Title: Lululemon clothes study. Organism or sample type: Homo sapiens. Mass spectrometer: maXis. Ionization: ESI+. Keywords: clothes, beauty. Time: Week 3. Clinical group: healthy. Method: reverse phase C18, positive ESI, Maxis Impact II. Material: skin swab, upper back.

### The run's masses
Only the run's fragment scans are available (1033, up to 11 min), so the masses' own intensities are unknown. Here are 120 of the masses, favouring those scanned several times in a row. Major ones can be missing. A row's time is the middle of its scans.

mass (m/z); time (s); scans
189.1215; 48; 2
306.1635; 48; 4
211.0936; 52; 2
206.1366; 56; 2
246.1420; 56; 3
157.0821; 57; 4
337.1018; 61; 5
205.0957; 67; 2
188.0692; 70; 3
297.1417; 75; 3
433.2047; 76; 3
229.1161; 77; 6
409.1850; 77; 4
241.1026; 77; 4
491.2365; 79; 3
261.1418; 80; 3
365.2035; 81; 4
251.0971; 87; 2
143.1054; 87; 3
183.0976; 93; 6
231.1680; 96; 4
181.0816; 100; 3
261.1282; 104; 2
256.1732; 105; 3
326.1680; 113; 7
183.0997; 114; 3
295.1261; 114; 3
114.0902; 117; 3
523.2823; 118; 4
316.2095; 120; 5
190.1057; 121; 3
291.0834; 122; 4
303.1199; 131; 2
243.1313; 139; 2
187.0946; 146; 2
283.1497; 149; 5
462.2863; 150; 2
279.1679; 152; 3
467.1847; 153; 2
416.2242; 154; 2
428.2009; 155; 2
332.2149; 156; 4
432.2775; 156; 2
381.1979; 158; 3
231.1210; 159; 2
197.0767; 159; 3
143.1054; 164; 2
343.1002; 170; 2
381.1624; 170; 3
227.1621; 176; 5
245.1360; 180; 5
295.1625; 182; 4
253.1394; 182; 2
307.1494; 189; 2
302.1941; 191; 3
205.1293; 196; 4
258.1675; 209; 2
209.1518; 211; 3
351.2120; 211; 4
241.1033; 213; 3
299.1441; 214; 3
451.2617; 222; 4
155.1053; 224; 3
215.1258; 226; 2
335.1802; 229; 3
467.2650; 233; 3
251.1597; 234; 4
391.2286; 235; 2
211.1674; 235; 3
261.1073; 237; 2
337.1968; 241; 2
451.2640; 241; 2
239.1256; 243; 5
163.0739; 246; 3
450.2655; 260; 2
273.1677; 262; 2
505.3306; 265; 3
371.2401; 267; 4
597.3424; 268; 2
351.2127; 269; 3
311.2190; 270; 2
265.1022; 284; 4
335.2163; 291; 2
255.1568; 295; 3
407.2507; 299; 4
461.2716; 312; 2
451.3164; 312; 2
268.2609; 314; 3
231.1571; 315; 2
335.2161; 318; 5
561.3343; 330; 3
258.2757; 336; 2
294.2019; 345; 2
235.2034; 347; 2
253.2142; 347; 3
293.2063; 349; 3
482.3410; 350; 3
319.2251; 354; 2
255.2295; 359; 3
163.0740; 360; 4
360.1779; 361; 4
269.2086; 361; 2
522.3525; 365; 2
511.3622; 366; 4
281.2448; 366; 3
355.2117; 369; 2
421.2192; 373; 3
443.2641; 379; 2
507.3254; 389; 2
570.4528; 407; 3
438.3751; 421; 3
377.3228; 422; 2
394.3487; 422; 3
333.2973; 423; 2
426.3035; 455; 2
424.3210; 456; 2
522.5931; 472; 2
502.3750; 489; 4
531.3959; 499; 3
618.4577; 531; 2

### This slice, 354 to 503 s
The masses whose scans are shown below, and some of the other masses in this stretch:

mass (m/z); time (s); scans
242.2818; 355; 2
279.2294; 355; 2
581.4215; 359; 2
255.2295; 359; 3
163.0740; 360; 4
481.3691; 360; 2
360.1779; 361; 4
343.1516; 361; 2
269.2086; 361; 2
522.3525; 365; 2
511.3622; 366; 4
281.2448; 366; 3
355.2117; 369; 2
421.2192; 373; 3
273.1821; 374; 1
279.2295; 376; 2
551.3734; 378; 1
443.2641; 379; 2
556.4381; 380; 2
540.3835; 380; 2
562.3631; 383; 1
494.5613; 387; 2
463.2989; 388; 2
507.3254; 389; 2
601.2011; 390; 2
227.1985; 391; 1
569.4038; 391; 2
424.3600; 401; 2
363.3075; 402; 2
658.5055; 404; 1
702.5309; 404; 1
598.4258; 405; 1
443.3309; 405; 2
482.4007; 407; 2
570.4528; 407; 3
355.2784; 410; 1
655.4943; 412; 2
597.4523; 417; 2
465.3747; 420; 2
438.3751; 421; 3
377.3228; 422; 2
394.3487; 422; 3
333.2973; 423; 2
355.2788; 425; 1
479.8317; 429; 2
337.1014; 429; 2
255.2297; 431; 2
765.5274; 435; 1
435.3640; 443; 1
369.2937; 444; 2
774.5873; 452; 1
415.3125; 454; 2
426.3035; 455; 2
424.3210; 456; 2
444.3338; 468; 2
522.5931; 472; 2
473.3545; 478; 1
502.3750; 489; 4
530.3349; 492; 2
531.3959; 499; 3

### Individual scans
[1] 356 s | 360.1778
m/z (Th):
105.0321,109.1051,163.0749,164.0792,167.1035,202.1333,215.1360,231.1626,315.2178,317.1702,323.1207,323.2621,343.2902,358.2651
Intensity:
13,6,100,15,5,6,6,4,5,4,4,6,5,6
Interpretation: Tentative composition C20H26NO5+. This scan alone may not settle the call. Confidence 0.89.
Peak assignments: 163.0749 C10H11O2+ | 105.0321 C7H5O+

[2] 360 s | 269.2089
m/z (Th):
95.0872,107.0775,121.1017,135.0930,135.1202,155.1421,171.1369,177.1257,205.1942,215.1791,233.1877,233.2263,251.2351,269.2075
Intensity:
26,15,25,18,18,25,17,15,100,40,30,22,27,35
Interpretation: Tentative composition C16H29O3+. Confidence 0.69.
Peak assignments: 233.1877 C16H25O+ | 215.1791 C16H23+ | 205.1942 C15H25+ | 171.1369 C10H19O2+ | 155.1421 C10H19O+ | 121.1017 C9H13+ | 95.0872 C7H11+

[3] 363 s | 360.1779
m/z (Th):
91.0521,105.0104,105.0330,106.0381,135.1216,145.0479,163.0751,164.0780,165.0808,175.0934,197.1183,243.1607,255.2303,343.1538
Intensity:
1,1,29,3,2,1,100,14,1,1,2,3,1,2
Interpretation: [M+NH4]+ of C20H22O5; best candidate, uncertain: Di(propylene glycol) dibenzoate, CC(COCC(C)OC(=O)c1ccccc1)OC(=O)c1ccccc1. Confidence 0.62. Class: Benzene and substituted derivatives.
Peak assignments: 163.0751 C10H11O2+ | 105.0330 C7H5O+
Candidates for C20H22O5 [M+NH4]+, with the chance of each: Di(propylene glycol) dibenzoate, CC(COCC(C)OC(=O)c1ccccc1)OC(=O)c1ccccc1: 0.62 | 2-(2-benzoyloxypropoxy)propyl benzoate, CC(COC(=O)c1ccccc1)OCC(C)OC(=O)c1ccccc1: 0.14 | 2-(1-benzoyloxypropan-2-yloxy)propyl benzoate, CC(COC(=O)c1ccccc1)OC(C)COC(=O)c1ccccc1: 0.06 | 3-(3-benzoyloxypropoxy)propyl benzoate, O=C(OCCCOCCCOC(=O)c1ccccc1)c1ccccc1: 0.04 | something else: 0.14

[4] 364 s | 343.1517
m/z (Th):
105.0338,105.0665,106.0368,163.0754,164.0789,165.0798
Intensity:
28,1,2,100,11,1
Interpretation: Elutes with scan 3, and the two masses fit one molecule, C20H22O5, as [M+NH4]+ there and [M+H]+ here. [M+H]+ of C20H22O5; best candidate, uncertain: Di(propylene glycol) dibenzoate, CC(COCC(C)OC(=O)c1ccccc1)OC(=O)c1ccccc1. Confidence 0.61. Class: Benzene and substituted derivatives.
Peak assignments: 163.0754 C10H11O2+ | 105.0338 C7H5O+
Candidates for C20H22O5 [M+H]+, with the chance of each: Di(propylene glycol) dibenzoate, CC(COCC(C)OC(=O)c1ccccc1)OC(=O)c1ccccc1: 0.61 | 2-(2-benzoyloxypropoxy)propyl benzoate, CC(COC(=O)c1ccccc1)OCC(C)OC(=O)c1ccccc1: 0.11 | 3-(3-benzoyloxypropoxy)propyl benzoate, O=C(OCCCOCCCOC(=O)c1ccccc1)c1ccccc1: 0.10 | 2-(1-benzoyloxypropan-2-yloxy)propyl benzoate, CC(COC(=O)c1ccccc1)OC(C)COC(=O)c1ccccc1: 0.09 | something else: 0.09

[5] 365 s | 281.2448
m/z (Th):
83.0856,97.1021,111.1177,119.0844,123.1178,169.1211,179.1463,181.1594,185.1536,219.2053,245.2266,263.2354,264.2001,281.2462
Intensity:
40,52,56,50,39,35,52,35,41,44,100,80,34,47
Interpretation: Tentative composition C18H33O2+. Confidence 0.87.
Peak assignments: 281.2462 precursor | 263.2354 C18H31O+ | 245.2266 C18H29+ | 185.1536 C11H21O2+ | 181.1594 C12H21O+ | 169.1211 C10H17O2+ | 123.1178 C9H15+ | 119.0844 C9H11+ | 111.1177 C8H15+ | 97.1021 C7H13+ | 83.0856 C6H11+

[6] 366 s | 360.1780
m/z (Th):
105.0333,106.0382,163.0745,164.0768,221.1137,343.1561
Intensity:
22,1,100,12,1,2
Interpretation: [M+NH4]+ of C20H22O5; best candidate, uncertain: Di(propylene glycol) dibenzoate, CC(COCC(C)OC(=O)c1ccccc1)OC(=O)c1ccccc1. Confidence 0.63. Class: Benzene and substituted derivatives.
Peak assignments: 163.0745 C10H11O2+ | 105.0333 C7H5O+
Candidates for C20H22O5 [M+NH4]+, with the chance of each: Di(propylene glycol) dibenzoate, CC(COCC(C)OC(=O)c1ccccc1)OC(=O)c1ccccc1: 0.63 | 2-(2-benzoyloxypropoxy)propyl benzoate, CC(COC(=O)c1ccccc1)OCC(C)OC(=O)c1ccccc1: 0.14 | 2-(1-benzoyloxypropan-2-yloxy)propyl benzoate, CC(COC(=O)c1ccccc1)OC(C)COC(=O)c1ccccc1: 0.06 | 3-(3-benzoyloxypropoxy)propyl benzoate, O=C(OCCCOCCCOC(=O)c1ccccc1)c1ccccc1: 0.04 | something else: 0.13

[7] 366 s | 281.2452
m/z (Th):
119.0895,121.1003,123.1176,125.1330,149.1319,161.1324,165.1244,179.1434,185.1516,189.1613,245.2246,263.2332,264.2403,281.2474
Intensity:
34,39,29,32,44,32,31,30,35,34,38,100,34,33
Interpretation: Tentative composition C18H33O2+.

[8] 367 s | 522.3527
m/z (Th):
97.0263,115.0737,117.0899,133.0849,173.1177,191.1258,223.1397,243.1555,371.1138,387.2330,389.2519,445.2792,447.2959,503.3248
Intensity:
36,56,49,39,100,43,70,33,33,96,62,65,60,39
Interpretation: Tentative composition C26H53NO7P+. This scan alone may not settle the call.

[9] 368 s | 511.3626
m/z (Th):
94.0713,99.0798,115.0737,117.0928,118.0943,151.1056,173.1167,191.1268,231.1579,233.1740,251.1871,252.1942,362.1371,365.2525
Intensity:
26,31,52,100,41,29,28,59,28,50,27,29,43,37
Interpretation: Fragments with one fitting formula: 117.0928 C6H13O2+. No confident formula. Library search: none.

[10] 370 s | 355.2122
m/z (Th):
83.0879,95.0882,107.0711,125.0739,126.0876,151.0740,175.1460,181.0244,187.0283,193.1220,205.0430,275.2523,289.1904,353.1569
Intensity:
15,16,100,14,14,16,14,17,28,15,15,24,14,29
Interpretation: Tentative composition C16H35O6S+. This scan alone may not settle the call. Some main peaks are unassigned, so the spectrum may be mixed.

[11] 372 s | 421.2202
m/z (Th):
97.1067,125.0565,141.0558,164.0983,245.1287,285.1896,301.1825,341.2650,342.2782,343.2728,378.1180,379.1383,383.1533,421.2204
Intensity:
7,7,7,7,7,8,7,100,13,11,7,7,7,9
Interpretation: Ion C18H38NaO7S+, likely [M+Na]+ of C18H38O7S; structure open. This scan alone may not settle the call. Confidence 0.75.
Peak assignments: 421.2204 precursor | 341.2650 C18H38NaO4+ | 285.1896 C16H29O2S+ | 141.0558 C7H9O3+ | 125.0565 C5H10NaO2+
Candidates for C18H38O7S [M+Na]+, with the chance of each: 2-[2-(2-dodecoxyethoxy)ethoxy]ethyl hydrogen sulfate, CCCCCCCCCCCCOCCOCCOCCOS(=O)(=O)O: 0.33 | something else: 0.67

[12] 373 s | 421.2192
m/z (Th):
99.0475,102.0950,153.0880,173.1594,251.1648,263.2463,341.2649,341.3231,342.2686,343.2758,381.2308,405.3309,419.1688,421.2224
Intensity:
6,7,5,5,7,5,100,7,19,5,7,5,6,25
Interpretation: Ion C18H38NaO7S+, likely [M+Na]+ of C18H38O7S; structure open. This scan alone may not settle the call. Confidence 0.72.
Peak assignments: 421.2224 precursor | 381.2308 C18H37O6S+ | 341.2649 C18H38NaO4+ | 153.0880 C7H14NaO2+
Candidates for C18H38O7S [M+Na]+, with the chance of each: 2-[2-(2-dodecoxyethoxy)ethoxy]ethyl hydrogen sulfate, CCCCCCCCCCCCOCCOCCOCCOS(=O)(=O)O: 0.33 | something else: 0.67

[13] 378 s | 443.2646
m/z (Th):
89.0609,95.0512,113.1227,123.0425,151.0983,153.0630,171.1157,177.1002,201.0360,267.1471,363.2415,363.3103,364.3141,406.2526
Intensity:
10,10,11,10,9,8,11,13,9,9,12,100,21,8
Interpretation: Tentatively CCCCCCCCCCCCOCCOCCOCCOCCOS(=O)(=O)O or a related isomer (C20H42O8S, [M+H]+). Confidence 0.65. Class: Organic sulfuric acids and derivatives. This scan alone may not settle the call.
Peak assignments: 363.3103 C20H43O5+ | 363.2415 C18H35O7+ | 267.1471 C11H23O7+ | 171.1157 C13H15+ | 151.0983 C6H15O4+ | 123.0425 C7H7O2+ | 89.0609 C4H9O2+

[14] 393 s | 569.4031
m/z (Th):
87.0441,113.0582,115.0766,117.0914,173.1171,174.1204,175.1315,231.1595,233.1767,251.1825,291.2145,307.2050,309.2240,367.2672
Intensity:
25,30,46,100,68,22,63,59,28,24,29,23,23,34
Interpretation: Fragments with one fitting formula: 87.0441 C4H7O2+. Ranked ion formulas (unconfirmed): C32H57O8+ 0.37. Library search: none.

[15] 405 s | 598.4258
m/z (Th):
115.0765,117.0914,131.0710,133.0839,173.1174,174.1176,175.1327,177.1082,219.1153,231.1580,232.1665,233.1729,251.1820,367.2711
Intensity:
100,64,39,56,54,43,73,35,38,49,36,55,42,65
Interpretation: No confident formula. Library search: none.

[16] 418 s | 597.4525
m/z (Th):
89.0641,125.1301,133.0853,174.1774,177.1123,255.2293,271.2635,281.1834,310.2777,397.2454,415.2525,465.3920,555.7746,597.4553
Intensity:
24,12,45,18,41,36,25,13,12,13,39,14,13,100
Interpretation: Tentative composition C31H65O10+. This scan alone may not settle the call.

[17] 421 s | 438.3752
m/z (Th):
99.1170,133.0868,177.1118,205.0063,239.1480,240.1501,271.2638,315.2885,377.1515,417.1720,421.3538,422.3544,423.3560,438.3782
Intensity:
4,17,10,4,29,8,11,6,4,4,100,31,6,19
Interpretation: Tentative composition C23H52NO6+. Confidence 0.53.
Peak assignments: 438.3782 precursor | 421.3538 C23H49O6+ | 239.1480 C10H23O6+
Candidates for C23H48O6 [M+NH4]+, with the chance of each: 2-[2-[2-[2-(2-tridecoxyethoxy)ethoxy]ethoxy]ethoxy]ethanol, CCCCCCCCCCCCCOCCOCCOCCOCCOCCO: 0.22 | something else: 0.78

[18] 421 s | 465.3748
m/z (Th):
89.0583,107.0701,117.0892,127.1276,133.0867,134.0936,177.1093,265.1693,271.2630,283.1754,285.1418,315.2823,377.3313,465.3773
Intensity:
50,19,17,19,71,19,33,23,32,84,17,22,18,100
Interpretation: Tentative composition C25H53O7+. This scan alone may not settle the call.

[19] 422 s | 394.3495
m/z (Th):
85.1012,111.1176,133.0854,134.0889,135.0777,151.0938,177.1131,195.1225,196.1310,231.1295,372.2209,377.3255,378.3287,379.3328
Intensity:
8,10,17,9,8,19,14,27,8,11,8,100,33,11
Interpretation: Ion C21H48NO5+, likely [M+NH4]+ of C21H44O5; structure open. This scan alone may not settle the call. Confidence 0.92.
Peak assignments: 377.3255 C21H45O5+ | 195.1225 C8H19O5+ | 111.1176 C8H15+ | 85.1012 C6H13+
Candidates for C21H44O5 [M+NH4]+, with the chance of each: 2-[2-[2-(2-tridecoxyethoxy)ethoxy]ethoxy]ethanol, CCCCCCCCCCCCCOCCOCCOCCOCCO: 0.21 | 2-[2-[2-[2-(11-methyldodecoxy)ethoxy]ethoxy]ethoxy]ethanol, CC(C)CCCCCCCCCCOCCOCCOCCOCCO: 0.09 | CCCCCCCCCC(C)CCOCCOCCOCCOCCO (in silico): 0.03 | something else: 0.67

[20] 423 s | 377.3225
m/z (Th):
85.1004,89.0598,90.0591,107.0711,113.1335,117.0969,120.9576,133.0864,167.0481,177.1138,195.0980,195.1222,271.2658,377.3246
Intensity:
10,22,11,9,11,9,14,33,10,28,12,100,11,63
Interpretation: Elutes with scan 19, and together they fit one molecule, C21H44O5, as [M+NH4]+ there and [M+H]+ here. So this ion is probably C21H45O5+.
Peak assignments: 377.3246 precursor | 271.2658 C17H35O2+ | 195.1222 C8H19O5+ | 113.1335 C8H17+ | 107.0711 C4H11O3+ | 85.1004 C6H13+
Candidates for C21H44O5 [M+H]+, with the chance of each: 2-[2-[2-(2-tridecoxyethoxy)ethoxy]ethoxy]ethanol, CCCCCCCCCCCCCOCCOCCOCCOCCO: 0.37 | 2-[2-[2-(2-tridecan-6-yloxyethoxy)ethoxy]ethoxy]ethanol, CCCCCCCC(CCCCC)OCCOCCOCCOCCO: 0.03 | something else: 0.60

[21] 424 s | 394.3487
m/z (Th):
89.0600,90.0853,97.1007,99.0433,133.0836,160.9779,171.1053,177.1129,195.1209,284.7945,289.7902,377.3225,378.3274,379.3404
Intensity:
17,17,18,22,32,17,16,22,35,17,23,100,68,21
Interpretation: The ion is C21H48NO5+. This scan alone may not settle the call.

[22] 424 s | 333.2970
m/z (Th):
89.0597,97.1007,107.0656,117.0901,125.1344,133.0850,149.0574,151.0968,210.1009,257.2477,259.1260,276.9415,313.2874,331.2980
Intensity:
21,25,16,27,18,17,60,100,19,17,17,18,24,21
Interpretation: Tentative composition C19H41O4+. Confidence 0.53.
Peak assignments: 257.2477 C16H33O2+ | 151.0968 C6H15O4+ | 125.1344 C9H17+ | 117.0901 C6H13O2+ | 97.1007 C7H13+
Candidates for C19H40O4 [M+H]+, with the chance of each: 2-[2-(2-tridecoxyethoxy)ethoxy]ethanol, CCCCCCCCCCCCCOCCOCCOCCO: 0.46 | something else: 0.54

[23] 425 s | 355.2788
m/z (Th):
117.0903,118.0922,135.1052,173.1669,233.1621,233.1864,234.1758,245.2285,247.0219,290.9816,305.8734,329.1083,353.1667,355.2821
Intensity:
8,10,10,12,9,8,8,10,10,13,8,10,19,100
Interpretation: Tentative composition C19H40NaO4+. Another ion of the same compound would help confirm this.

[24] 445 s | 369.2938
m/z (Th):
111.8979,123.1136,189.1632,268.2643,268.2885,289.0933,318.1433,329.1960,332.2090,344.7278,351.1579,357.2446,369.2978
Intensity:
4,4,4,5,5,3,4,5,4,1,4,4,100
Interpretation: Tentative composition C20H42NaO4+. Another ion of the same compound would help confirm this.

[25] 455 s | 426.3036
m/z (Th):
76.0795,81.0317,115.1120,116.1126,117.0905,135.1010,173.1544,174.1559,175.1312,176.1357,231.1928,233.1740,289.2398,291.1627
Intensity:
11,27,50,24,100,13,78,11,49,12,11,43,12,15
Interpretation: Tentative composition C20H44NO8+. Confidence 0.82.
Peak assignments: 233.1740 C12H25O4+ | 231.1928 C13H27O3+ | 175.1312 C9H19O3+ | 173.1544 C10H21O2+ | 135.1010 C6H15O3+ | 117.0905 C6H13O2+ | 115.1120 C7H15O+ | 81.0317 C5H5O+

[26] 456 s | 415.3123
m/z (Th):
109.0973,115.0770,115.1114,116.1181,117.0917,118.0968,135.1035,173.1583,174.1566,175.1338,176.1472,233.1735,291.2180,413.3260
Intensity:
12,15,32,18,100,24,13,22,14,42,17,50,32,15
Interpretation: Fragments with one fitting formula: 116.1181 C5H14N3+, 115.0770 C6H11O2+. No confident formula. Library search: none.

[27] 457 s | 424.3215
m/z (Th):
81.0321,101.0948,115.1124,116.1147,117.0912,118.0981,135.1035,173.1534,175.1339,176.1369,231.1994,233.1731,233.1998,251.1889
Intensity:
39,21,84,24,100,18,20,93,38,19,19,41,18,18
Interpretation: Fragments with one fitting formula: 118.0981 C4H12N3O+. No confident formula. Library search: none.

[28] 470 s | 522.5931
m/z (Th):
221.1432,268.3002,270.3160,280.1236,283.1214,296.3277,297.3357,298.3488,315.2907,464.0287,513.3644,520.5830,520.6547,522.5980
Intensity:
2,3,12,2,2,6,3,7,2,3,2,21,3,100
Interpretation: Tentative composition C36H76N+.

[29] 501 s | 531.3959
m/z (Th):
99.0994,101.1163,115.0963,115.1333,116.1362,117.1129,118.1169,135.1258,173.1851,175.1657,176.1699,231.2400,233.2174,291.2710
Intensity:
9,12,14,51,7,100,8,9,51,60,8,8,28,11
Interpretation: Fragments with one fitting formula: 117.1129 C4H13N4+, 115.0963 C4H11N4+. No confident formula. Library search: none.

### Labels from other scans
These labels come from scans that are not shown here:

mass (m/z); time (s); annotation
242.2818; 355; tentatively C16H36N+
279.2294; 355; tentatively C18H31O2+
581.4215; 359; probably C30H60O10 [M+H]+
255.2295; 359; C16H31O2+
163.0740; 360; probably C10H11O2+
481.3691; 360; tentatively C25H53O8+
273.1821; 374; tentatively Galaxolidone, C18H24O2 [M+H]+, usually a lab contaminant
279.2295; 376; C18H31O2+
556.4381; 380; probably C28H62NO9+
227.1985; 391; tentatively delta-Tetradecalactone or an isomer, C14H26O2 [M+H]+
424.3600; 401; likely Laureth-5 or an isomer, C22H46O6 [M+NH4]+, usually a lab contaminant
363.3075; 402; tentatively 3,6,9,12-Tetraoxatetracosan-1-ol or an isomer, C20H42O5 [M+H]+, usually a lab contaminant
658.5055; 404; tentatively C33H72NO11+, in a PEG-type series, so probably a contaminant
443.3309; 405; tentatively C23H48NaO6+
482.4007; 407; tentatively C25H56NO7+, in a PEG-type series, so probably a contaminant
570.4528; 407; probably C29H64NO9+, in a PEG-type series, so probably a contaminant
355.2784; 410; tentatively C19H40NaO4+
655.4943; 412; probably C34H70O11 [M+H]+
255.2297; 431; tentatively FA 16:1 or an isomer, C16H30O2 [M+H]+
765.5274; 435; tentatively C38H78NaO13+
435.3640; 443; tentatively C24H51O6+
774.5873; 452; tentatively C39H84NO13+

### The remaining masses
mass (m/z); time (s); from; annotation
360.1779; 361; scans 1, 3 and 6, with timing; probably [M+NH4]+ of the molecule that gives 343.1516 (tentatively Di(propylene glycol) dibenzoate), usually a lab contaminant
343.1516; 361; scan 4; tentatively Di(propylene glycol) dibenzoate, C20H22O5 [M+H]+, usually a lab contaminant
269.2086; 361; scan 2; tentatively C16H29O3+
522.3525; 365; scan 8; tentatively C26H53NO7P+
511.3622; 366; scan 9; no label
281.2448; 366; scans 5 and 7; tentatively C18H33O2+
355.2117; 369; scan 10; tentatively C16H35O6S+ (the spectrum may be mixed)
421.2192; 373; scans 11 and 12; probably C18H38O7S [M+Na]+
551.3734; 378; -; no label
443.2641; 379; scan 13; tentatively CCCCCCCCCCCCOCCOCCOCCOCCOS(=O)(=O)O or an isomer, C20H42O8S [M+H]+, usually a lab contaminant
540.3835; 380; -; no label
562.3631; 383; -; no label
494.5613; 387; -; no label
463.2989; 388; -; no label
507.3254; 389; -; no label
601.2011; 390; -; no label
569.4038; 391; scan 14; no label
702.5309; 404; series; likely a PEG-type polymer or detergent, one of a series 44.026 Da apart in neutral mass
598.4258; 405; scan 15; no label
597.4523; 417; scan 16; tentatively C31H65O10+
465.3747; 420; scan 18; tentatively C25H53O7+
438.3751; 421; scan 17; tentatively C23H52NO6+, in a PEG-type series, so probably a contaminant
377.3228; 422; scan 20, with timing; probably [M+H]+ of the molecule that gives 394.3487 (C21H44O5), in a PEG-type series, so probably a contaminant
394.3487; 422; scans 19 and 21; probably C21H44O5 [M+NH4]+, in a PEG-type series, so probably a contaminant
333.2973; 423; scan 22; tentatively C19H41O4+
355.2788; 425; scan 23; tentatively C19H40NaO4+
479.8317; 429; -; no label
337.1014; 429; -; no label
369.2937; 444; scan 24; tentatively C20H42NaO4+
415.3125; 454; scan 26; no label
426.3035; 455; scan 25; tentatively C20H44NO8+
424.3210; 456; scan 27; no label
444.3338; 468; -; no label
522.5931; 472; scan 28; tentatively C36H76N+
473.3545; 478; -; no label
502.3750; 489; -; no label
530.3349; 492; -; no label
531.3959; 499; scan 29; no label

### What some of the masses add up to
- At 361 s, 2 masses probably come from one molecule, tentatively Di(propylene glycol) dibenzoate (C20H22O5), usually a lab contaminant: 343.1516 [M+H]+ and 360.1779 [M+NH4]+.
- At 422 s, 2 masses probably come from one molecule, C21H44O5, in a PEG-type series, so probably a contaminant: 394.3487 [M+NH4]+ and 377.3228 [M+H]+.